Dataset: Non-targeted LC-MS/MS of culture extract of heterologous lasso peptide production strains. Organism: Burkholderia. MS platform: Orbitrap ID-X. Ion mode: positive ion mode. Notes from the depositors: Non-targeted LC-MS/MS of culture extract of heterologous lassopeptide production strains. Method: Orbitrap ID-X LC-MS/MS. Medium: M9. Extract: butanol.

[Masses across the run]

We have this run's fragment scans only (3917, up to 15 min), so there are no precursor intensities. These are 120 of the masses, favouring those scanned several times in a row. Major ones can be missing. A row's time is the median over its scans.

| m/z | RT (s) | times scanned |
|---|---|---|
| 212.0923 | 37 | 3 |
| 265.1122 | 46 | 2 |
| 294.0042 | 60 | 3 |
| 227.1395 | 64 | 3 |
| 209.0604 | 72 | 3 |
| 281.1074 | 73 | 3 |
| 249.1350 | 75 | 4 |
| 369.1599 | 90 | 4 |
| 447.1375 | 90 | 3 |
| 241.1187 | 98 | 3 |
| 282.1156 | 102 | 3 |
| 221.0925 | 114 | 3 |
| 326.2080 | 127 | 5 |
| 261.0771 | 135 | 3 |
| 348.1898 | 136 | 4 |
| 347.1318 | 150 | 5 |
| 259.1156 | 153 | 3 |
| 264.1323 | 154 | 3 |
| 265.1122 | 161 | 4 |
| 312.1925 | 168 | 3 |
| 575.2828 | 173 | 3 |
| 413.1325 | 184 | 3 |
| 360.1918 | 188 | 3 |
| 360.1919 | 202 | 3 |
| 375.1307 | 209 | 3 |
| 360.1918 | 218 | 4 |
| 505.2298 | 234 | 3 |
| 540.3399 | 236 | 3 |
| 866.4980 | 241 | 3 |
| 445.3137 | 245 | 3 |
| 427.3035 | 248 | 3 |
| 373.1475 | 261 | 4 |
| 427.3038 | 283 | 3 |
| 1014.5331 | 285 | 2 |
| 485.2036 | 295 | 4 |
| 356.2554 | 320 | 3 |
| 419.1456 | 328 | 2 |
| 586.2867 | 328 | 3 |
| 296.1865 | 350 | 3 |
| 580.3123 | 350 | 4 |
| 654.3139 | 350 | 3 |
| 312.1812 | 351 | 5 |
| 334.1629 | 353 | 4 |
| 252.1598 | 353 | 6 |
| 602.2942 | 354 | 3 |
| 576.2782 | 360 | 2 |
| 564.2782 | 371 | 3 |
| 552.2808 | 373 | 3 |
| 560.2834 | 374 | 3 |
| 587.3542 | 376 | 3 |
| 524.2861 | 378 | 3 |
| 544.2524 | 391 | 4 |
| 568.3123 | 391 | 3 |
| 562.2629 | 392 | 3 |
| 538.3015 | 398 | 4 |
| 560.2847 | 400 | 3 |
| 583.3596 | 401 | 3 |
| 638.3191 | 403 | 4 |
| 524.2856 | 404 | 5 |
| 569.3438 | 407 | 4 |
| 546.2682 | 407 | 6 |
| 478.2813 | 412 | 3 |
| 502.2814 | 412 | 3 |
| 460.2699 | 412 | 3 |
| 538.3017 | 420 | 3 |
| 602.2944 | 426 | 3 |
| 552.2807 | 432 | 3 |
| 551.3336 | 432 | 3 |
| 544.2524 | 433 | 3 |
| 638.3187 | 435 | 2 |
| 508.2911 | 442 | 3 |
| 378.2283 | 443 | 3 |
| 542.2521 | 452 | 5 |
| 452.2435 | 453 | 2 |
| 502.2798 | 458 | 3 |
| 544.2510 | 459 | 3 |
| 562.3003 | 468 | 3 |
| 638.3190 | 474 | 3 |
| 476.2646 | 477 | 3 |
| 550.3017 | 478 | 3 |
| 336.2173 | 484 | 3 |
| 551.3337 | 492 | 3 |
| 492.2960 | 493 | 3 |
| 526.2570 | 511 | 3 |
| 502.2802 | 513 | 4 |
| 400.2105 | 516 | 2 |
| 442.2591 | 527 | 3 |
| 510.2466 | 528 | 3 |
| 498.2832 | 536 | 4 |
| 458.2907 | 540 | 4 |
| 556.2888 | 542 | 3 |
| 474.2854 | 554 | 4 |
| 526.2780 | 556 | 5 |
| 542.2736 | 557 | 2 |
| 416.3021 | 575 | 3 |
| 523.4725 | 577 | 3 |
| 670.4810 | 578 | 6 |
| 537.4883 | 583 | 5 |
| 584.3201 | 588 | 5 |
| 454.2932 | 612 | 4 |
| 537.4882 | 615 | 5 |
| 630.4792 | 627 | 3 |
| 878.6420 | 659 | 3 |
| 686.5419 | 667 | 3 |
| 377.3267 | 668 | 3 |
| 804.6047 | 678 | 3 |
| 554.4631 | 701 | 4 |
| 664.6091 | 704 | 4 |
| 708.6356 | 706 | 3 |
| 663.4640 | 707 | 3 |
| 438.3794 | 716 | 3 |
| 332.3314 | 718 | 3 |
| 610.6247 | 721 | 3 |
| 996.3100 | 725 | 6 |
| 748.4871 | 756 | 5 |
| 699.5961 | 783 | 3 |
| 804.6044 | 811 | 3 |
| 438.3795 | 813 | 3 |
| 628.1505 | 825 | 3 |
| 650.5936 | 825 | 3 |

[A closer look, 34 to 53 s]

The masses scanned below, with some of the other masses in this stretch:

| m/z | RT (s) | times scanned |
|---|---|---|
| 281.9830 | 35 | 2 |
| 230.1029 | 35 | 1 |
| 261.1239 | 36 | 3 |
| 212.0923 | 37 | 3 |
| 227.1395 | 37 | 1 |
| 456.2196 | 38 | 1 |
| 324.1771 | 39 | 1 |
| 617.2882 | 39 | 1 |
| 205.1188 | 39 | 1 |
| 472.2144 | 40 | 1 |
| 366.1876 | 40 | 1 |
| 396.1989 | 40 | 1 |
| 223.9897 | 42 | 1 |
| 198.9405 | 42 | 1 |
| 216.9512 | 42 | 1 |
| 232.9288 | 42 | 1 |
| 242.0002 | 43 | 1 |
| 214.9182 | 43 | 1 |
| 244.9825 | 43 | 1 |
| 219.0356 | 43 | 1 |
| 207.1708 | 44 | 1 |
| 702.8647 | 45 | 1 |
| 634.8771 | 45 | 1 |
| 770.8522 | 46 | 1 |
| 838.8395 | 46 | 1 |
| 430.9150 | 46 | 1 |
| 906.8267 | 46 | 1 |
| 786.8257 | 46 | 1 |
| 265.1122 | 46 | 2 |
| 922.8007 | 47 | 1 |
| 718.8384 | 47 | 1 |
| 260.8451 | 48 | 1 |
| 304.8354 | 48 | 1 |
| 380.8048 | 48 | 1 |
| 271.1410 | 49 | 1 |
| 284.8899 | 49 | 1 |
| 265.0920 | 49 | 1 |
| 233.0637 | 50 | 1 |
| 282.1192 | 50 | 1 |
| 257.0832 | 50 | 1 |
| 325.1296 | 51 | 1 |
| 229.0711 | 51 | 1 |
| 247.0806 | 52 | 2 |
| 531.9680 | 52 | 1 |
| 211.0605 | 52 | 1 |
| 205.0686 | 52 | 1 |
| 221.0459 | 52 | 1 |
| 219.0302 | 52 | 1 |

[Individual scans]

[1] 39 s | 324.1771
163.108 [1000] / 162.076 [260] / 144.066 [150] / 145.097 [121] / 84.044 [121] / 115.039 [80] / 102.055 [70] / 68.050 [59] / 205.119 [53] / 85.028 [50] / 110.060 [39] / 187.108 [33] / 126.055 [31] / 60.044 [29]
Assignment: Likely formula C12H25N3O7 ([M+H]+, ion C12H26N3O7+).
Peaks:
  m/z 68.050 C4H6N+
  m/z 84.044 C4H6NO+
  m/z 85.028 C4H5O2+
  m/z 102.055 C4H8NO2+
  m/z 115.039 C5H7O3+
  m/z 144.066 C6H10NO3+ loss of C6H16N2O4
  m/z 145.097 C6H13N2O2+ loss of C6H13NO5
  m/z 162.076 C6H12NO4+ loss of C6H14N2O3
  m/z 163.108 C6H15N2O3+ loss of C6H11NO4
  m/z 205.119 C8H17N2O4+ loss of C4H9NO3
Ranked candidates for C12H25N3O7 [M+H]+:
  4-O-(6-Amino-6-deoxy-glucopyranosyl)-2-deoxy-streptamine, NCC1OC(OC2C(N)CC(N)C(O)C2O)C(O)C(O)C1O, p=0.27
  Paromamine, NC1CC(N)C(OC2OC(CO)C(O)C(O)C2N)C(O)C1O, p=0.21
  Tobramycin, fragment AB or degraded, NC1CC(N)C(OC2OC(CO)C(O)C(N)C2O)C(O)C1O, p=0.10
  something else, p=0.42

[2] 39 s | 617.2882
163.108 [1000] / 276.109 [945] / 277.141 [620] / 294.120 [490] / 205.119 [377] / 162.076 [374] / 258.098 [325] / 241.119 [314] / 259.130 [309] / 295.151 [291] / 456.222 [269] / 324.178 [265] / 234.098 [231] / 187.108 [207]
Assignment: Likely formula C23H44N4O15 ([M+H]+, ion C23H45N4O15+). Class: Organooxygen compounds.
Peaks:
  m/z 162.076 C6H12NO4+
  m/z 163.108 C6H15N2O3+
  m/z 187.108 C8H15N2O3+
  m/z 205.119 C8H17N2O4+
  m/z 234.098 C9H16NO6+
  m/z 241.119 C11H17N2O4+
  m/z 258.098 C11H16NO6+
  m/z 259.130 C11H19N2O5+
  m/z 276.109 C11H18NO7+
  m/z 277.141 C11H21N2O6+
  m/z 294.120 C14H18N2O5+•
  m/z 295.151 C11H23N2O7+
  m/z 456.222 C22H34NO9+
Ranked candidates for C23H44N4O15 [M+H]+:
  6'''-Hydroxyparmomomycin, NC1CC(N)C(OC2OC(CO)C(O)C(O)C2N)C(OC2OC(CO)C(OC3OC(CO)C(O)C(O)C3N)C2O)C1O, p=0.18
  something else, p=0.82

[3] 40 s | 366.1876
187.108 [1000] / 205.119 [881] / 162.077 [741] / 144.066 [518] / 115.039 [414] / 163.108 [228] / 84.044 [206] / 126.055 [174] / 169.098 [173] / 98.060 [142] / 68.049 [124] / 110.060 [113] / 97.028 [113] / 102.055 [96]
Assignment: Likely formula C14H27N3O8 ([M+H]+, ion C14H28N3O8+).
Peaks:
  m/z 68.049 C4H6N+
  m/z 84.044 C4H6NO+
  m/z 97.028 C5H5O2+
  m/z 98.060 C5H8NO+
  m/z 102.055 C4H8NO2+
  m/z 110.060 C6H8NO+
  m/z 115.039 C5H7O3+
  m/z 126.055 C6H8NO2+
  m/z 144.066 C6H10NO3+
  m/z 162.077 C6H12NO4+
  m/z 163.108 C6H15N2O3+
  m/z 169.098 C8H13N2O2+ loss of C6H15NO6
  m/z 187.108 C8H15N2O3+ loss of C6H13NO5
  m/z 205.119 C8H17N2O4+ loss of C6H11NO4

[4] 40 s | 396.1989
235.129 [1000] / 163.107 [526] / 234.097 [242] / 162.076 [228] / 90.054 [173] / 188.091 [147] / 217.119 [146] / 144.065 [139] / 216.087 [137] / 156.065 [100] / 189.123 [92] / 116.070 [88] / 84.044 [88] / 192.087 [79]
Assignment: Candidate ion formulas, none certain: C15H30N3O9+ 0.31. Low-mass fragments fit 163.107 C6H15N2O3+, 156.065 C7H10NO3+, 144.065 C6H10NO3+, 116.070 C5H10NO2+, 90.054 C3H8NO2+, 84.044 C4H6NO+.

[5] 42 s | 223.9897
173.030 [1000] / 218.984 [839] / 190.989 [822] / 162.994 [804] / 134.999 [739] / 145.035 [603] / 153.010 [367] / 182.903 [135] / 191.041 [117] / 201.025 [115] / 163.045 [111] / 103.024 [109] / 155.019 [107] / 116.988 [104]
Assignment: Not annotated.

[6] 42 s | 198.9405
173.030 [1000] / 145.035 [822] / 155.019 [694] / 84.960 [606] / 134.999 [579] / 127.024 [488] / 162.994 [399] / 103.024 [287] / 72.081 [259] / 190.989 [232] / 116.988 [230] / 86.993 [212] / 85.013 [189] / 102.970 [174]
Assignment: No confident match or formula.

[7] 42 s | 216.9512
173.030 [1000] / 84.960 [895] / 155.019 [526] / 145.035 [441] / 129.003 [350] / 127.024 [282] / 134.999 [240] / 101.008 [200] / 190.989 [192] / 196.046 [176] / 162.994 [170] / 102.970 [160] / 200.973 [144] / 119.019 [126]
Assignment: Probably not a sample metabolite as such: calcium adduct ion, CaCH5O10+. This scan alone may not settle the call.

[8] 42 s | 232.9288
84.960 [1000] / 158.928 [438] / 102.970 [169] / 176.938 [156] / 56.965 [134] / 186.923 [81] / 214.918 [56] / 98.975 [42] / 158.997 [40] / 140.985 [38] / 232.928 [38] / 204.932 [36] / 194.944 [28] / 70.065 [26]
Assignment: Reads as inorganic or metal-containing ion.

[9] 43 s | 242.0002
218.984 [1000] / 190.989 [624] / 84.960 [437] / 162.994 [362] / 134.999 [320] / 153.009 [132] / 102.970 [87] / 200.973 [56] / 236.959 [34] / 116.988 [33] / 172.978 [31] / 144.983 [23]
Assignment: Tentative composition C13H5ClNO2+. This ion alone may not settle the call. Much of the strong signal is not assigned to this ion.

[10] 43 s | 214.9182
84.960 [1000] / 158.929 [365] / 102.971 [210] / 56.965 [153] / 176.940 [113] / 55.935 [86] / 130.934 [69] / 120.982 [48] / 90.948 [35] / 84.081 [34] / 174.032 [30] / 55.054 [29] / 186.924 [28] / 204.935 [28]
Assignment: Reads as inorganic or metal-containing ion.

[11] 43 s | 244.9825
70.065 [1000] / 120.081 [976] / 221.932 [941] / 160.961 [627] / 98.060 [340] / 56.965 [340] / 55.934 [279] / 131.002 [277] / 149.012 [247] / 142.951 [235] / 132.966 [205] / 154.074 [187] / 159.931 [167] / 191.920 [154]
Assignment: No confident match or formula.

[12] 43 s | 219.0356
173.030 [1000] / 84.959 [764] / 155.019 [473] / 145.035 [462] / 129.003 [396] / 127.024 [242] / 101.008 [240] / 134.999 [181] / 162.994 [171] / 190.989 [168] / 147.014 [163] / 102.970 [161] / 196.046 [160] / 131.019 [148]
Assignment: Mass differences fit CH2O2 to 173.030, CH2O2 + H2O to 155.019, C2H2O3 to 145.035.

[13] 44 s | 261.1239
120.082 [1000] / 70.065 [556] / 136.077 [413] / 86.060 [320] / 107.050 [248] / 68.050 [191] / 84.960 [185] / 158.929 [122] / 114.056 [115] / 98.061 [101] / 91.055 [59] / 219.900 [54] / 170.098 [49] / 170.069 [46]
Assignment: Likely formula C14H16N2O3 ([M+H]+, ion C14H17N2O3+). This scan alone may not settle the call.
Peaks:
  m/z 68.050 C4H6N+ loss of C10H11NO3
  m/z 70.065 C4H8N+ loss of C10H9NO3
  m/z 86.060 C4H8NO+ loss of C10H9NO2
  m/z 91.055 C7H7+ loss of C7H10N2O3
  m/z 98.061 C5H8NO+ loss of C9H9NO2
  m/z 107.050 C7H7O+ loss of C7H10N2O2
  m/z 114.056 C5H8NO2+ loss of C9H9NO
  m/z 120.082 C8H10N+ loss of C6H7NO3
Ranked candidates for C14H16N2O3 [M+H]+:
  cyclo(Phe-4-Hyp), O=C1C(Cc2ccccc2)N=C(O)C2CC(O)CN12, p=0.17
  cyclo(-L-Phe-D-6-Hyp), O=C1C(Cc2ccccc2)N=C(O)C2(O)CCCN12, p=0.08
  cyclo(tyrosyl-prolyl), O=C1NC(Cc2ccc(O)cc2)C(=O)N2CCCC12, p=0.05
  something else, p=0.70

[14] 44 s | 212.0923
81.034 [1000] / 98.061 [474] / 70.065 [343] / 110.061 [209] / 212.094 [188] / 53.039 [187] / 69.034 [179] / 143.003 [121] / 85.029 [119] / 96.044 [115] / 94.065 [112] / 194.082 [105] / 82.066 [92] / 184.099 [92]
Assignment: Composition C10H14NO4+; not identified further.
Peaks:
  m/z 53.039 C4H5+ loss of C6H9NO4
  m/z 69.034 C4H5O+ loss of C6H9NO3
  m/z 70.065 C4H8N+ loss of C6H6O4
  m/z 81.034 C5H5O+ loss of C5H9NO3
  m/z 82.066 C5H8N+ loss of C5H6O4
  m/z 85.029 C4H5O2+ loss of C6H9NO2
  m/z 94.065 C6H8N+ loss of C4H6O4
  m/z 96.044 C5H6NO+ loss of C5H8O3
  m/z 98.061 C5H8NO+ loss of C5H6O3
  m/z 110.061 C6H8NO+ loss of C4H6O3
  m/z 194.082 C10H12NO3+ loss of H2O
  m/z 212.094 C10H14NO4+ precursor

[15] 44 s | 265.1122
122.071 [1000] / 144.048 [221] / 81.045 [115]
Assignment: Composition C12H17N4OS+; not identified further.
Peaks:
  m/z 81.045 C4H5N2+ loss of C8H12N2OS
  m/z 122.071 C6H8N3+ loss of C6H9NOS
  m/z 144.048 C6H10NOS+ loss of C6H7N3

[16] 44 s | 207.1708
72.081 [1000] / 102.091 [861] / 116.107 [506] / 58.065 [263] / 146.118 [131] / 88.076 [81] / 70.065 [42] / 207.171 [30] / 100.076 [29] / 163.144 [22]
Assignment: Composition C9H23N2O3+; not identified further.
Peaks:
  m/z 58.065 C3H8N+ loss of C6H15NO3
  m/z 70.065 C4H8N+
  m/z 72.081 C4H10N+ loss of C5H13NO3
  m/z 88.076 C4H10NO+ loss of C5H13NO2
  m/z 102.091 C5H12NO+ loss of C4H11NO2
  m/z 116.107 C6H14NO+ loss of C3H9NO2
  m/z 146.118 C7H16NO2+ loss of C2H7NO
  m/z 207.171 C9H23N2O3+ precursor

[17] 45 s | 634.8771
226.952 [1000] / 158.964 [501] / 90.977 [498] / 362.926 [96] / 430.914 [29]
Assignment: Reads as salt cluster ion.

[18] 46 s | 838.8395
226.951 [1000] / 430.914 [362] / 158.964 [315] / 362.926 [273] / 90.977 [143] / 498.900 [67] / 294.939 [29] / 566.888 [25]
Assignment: Reads as salt cluster ion. This scan alone may not settle the call.

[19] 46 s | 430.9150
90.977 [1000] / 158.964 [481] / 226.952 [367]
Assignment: Reads as salt cluster ion.

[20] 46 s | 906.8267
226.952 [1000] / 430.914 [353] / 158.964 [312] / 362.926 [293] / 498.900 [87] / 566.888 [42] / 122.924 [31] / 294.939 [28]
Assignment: Reads as salt cluster ion.

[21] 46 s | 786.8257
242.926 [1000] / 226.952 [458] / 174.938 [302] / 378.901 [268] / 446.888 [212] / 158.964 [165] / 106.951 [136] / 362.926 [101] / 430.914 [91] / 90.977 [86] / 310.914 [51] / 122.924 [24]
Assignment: Probably not a sample metabolite as such: salt cluster ion, C11H7O18F6Na9K+.

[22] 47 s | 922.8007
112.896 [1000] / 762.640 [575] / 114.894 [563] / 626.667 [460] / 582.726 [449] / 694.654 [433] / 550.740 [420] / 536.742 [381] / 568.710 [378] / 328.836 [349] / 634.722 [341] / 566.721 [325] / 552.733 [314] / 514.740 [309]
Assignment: Probably not a sample metabolite as such: salt cluster ion, C13H9O22F6Na11K+. This scan alone may not settle the call.

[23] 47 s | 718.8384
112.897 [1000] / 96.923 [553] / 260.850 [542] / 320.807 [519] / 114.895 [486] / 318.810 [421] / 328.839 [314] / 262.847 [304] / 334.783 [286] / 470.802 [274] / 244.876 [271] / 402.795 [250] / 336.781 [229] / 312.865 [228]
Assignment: Probably not a sample metabolite as such: salt cluster ion, C10H10O20Na10K+. This scan alone may not settle the call.

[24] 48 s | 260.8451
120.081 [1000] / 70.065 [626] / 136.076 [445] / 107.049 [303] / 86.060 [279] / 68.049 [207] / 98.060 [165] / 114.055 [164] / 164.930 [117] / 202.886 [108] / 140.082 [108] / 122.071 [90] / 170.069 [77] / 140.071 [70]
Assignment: No annotation.

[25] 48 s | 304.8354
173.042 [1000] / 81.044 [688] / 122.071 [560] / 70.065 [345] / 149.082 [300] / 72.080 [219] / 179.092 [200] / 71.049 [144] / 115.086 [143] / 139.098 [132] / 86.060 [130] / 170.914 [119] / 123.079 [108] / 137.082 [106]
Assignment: Low-mass fragments fit 86.060 C4H8NO+, 81.044 C4H5N2+, 72.080 C4H10N+, 70.065 C4H8N+. Commonly read as 70.065 (proline immonium), though other structures fit.

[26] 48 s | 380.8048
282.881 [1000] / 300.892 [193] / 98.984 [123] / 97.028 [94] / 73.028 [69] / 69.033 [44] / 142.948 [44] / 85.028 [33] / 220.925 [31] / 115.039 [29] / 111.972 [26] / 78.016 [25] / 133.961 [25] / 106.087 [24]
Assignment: Reads as inorganic or metal-containing ion.

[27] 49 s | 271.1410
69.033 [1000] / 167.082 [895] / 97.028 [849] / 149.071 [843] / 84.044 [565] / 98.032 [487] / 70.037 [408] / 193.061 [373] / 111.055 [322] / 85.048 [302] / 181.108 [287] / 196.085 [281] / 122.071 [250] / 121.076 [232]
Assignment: Candidate ion formulas, none certain: C11H19N4O4+ 0.14. Low-mass fragments fit 167.082 C8H11N2O2+, 122.071 C6H8N3+, 121.076 C7H9N2+, 111.055 C5H7N2O+, 97.028 C5H5O2+, 84.044 C4H6NO+, 69.033 C4H5O+. Commonly read as 84.044 (glutamate or glutamine fragment), though other structures fit.

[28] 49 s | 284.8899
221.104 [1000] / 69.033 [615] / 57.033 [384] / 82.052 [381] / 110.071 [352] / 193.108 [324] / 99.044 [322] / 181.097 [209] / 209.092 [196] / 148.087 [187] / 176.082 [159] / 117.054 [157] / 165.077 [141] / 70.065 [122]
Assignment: Low-mass fragments fit 70.065 C4H8N+, 57.033 C3H5O+.

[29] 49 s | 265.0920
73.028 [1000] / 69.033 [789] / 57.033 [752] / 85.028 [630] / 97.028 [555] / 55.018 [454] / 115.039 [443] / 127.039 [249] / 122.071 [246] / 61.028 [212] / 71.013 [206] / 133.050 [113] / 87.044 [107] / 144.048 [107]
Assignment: Composition C10H17O8+; not identified further.
Peaks:
  m/z 55.018 C3H3O+
  m/z 57.033 C3H5O+
  m/z 61.028 C2H5O2+
  m/z 69.033 C4H5O+ loss of C6H12O7
  m/z 71.013 C3H3O2+ loss of C7H14O6
  m/z 73.028 C3H5O2+ loss of C7H12O6
  m/z 85.028 C4H5O2+ loss of C6H12O6
  m/z 87.044 C4H7O2+ loss of C6H10O6
  m/z 97.028 C5H5O2+ loss of C5H12O6
  m/z 115.039 C5H7O3+ loss of C5H10O5
  m/z 127.039 C6H7O3+ loss of C4H10O5
  m/z 133.050 C5H9O4+ loss of C5H8O4

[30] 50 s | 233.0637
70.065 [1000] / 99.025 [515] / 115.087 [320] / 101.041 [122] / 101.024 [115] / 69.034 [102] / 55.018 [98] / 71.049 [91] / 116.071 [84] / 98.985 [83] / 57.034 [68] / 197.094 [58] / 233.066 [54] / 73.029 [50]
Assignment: Low-mass fragments fit 73.029 C3H5O2+, 71.049 C4H7O+, 70.065 C4H8N+, 69.034 C4H5O+, 57.034 C3H5O+, 55.018 C3H3O+. Commonly read as 70.065 (proline immonium), though other structures fit.

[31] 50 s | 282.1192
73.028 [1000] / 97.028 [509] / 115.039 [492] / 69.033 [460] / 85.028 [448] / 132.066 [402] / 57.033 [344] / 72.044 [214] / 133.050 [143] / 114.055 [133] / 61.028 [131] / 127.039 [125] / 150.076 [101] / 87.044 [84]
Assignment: Composition C10H20NO8+; not identified further.
Peaks:
  m/z 57.033 C3H5O+
  m/z 61.028 C2H5O2+
  m/z 69.033 C4H5O+
  m/z 72.044 C3H6NO+
  m/z 73.028 C3H5O2+
  m/z 85.028 C4H5O2+ loss of C6H15NO6
  m/z 87.044 C4H7O2+ loss of C6H13NO6
  m/z 97.028 C5H5O2+
  m/z 114.055 C5H8NO2+ loss of C5H12O6
  m/z 115.039 C5H7O3+ loss of C5H13NO5
  m/z 127.039 C6H7O3+
  m/z 132.066 C5H10NO3+ loss of C5H10O5
  m/z 133.050 C5H9O4+ loss of C5H11NO4
  m/z 150.076 C5H12NO4+ loss of C5H8O4

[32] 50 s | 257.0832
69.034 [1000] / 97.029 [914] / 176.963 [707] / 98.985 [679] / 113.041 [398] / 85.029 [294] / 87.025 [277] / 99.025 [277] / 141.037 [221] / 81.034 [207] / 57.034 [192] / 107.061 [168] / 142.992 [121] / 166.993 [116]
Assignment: Low-mass fragments fit 97.029 C5H5O2+, 85.029 C4H5O2+, 81.034 C5H5O+, 69.034 C4H5O+, 57.034 C3H5O+.

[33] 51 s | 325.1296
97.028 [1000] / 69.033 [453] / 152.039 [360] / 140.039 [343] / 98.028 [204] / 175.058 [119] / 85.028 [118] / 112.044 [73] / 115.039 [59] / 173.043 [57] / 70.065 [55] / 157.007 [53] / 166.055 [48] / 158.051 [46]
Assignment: Low-mass fragments fit 115.039 C5H7O3+, 97.028 C5H5O2+, 85.028 C4H5O2+, 70.065 C4H8N+, 69.033 C4H5O+.

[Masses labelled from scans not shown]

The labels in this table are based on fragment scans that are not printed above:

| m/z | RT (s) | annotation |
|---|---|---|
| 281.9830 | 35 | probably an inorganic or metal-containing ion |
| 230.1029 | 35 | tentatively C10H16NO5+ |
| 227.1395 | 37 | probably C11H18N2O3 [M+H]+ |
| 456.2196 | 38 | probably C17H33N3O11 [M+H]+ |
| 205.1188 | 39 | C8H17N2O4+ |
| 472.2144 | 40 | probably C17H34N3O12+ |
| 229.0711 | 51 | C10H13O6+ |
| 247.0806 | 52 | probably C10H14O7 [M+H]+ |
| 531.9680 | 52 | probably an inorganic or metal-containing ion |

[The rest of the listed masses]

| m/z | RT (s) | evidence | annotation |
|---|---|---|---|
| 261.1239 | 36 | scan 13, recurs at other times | probably C14H16N2O3 [M+H]+ (perhaps background, or a peak's tail) |
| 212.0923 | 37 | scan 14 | C10H14NO4+ |
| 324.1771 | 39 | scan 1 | probably C12H25N3O7 [M+H]+ |
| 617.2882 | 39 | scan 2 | probably C23H44N4O15 [M+H]+ |
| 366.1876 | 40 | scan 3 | probably C14H27N3O8 [M+H]+ |
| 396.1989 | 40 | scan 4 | unassigned |
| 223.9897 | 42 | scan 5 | unassigned |
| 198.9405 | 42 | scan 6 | unassigned |
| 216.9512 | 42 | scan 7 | probably a calcium adduct ion |
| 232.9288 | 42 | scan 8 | probably an inorganic or metal-containing ion |
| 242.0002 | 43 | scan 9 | tentatively C13H5ClNO2+ (the spectrum may be mixed) |
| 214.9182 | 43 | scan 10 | probably an inorganic or metal-containing ion |
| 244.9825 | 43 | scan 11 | unassigned |
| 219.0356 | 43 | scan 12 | unassigned |
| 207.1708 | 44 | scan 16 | C9H23N2O3+ |
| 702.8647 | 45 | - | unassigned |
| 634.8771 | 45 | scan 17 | probably a salt cluster ion |
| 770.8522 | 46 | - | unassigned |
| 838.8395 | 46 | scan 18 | probably a salt cluster ion |
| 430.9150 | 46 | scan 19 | probably a salt cluster ion |
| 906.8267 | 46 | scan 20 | probably a salt cluster ion |
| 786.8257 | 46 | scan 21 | probably a salt cluster ion |
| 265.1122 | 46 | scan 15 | C12H17N4OS+ |
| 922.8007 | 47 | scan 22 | probably a salt cluster ion |
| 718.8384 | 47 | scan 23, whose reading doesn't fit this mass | unassigned |
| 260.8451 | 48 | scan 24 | unassigned |
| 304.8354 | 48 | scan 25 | unassigned |
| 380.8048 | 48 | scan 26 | probably an inorganic or metal-containing ion |
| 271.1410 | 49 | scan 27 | unassigned |
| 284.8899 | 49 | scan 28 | unassigned |
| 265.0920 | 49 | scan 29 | C10H17O8+ |
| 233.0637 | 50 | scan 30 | unassigned |
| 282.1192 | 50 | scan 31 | C10H20NO8+ |
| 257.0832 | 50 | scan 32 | unassigned |
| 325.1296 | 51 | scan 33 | unassigned |
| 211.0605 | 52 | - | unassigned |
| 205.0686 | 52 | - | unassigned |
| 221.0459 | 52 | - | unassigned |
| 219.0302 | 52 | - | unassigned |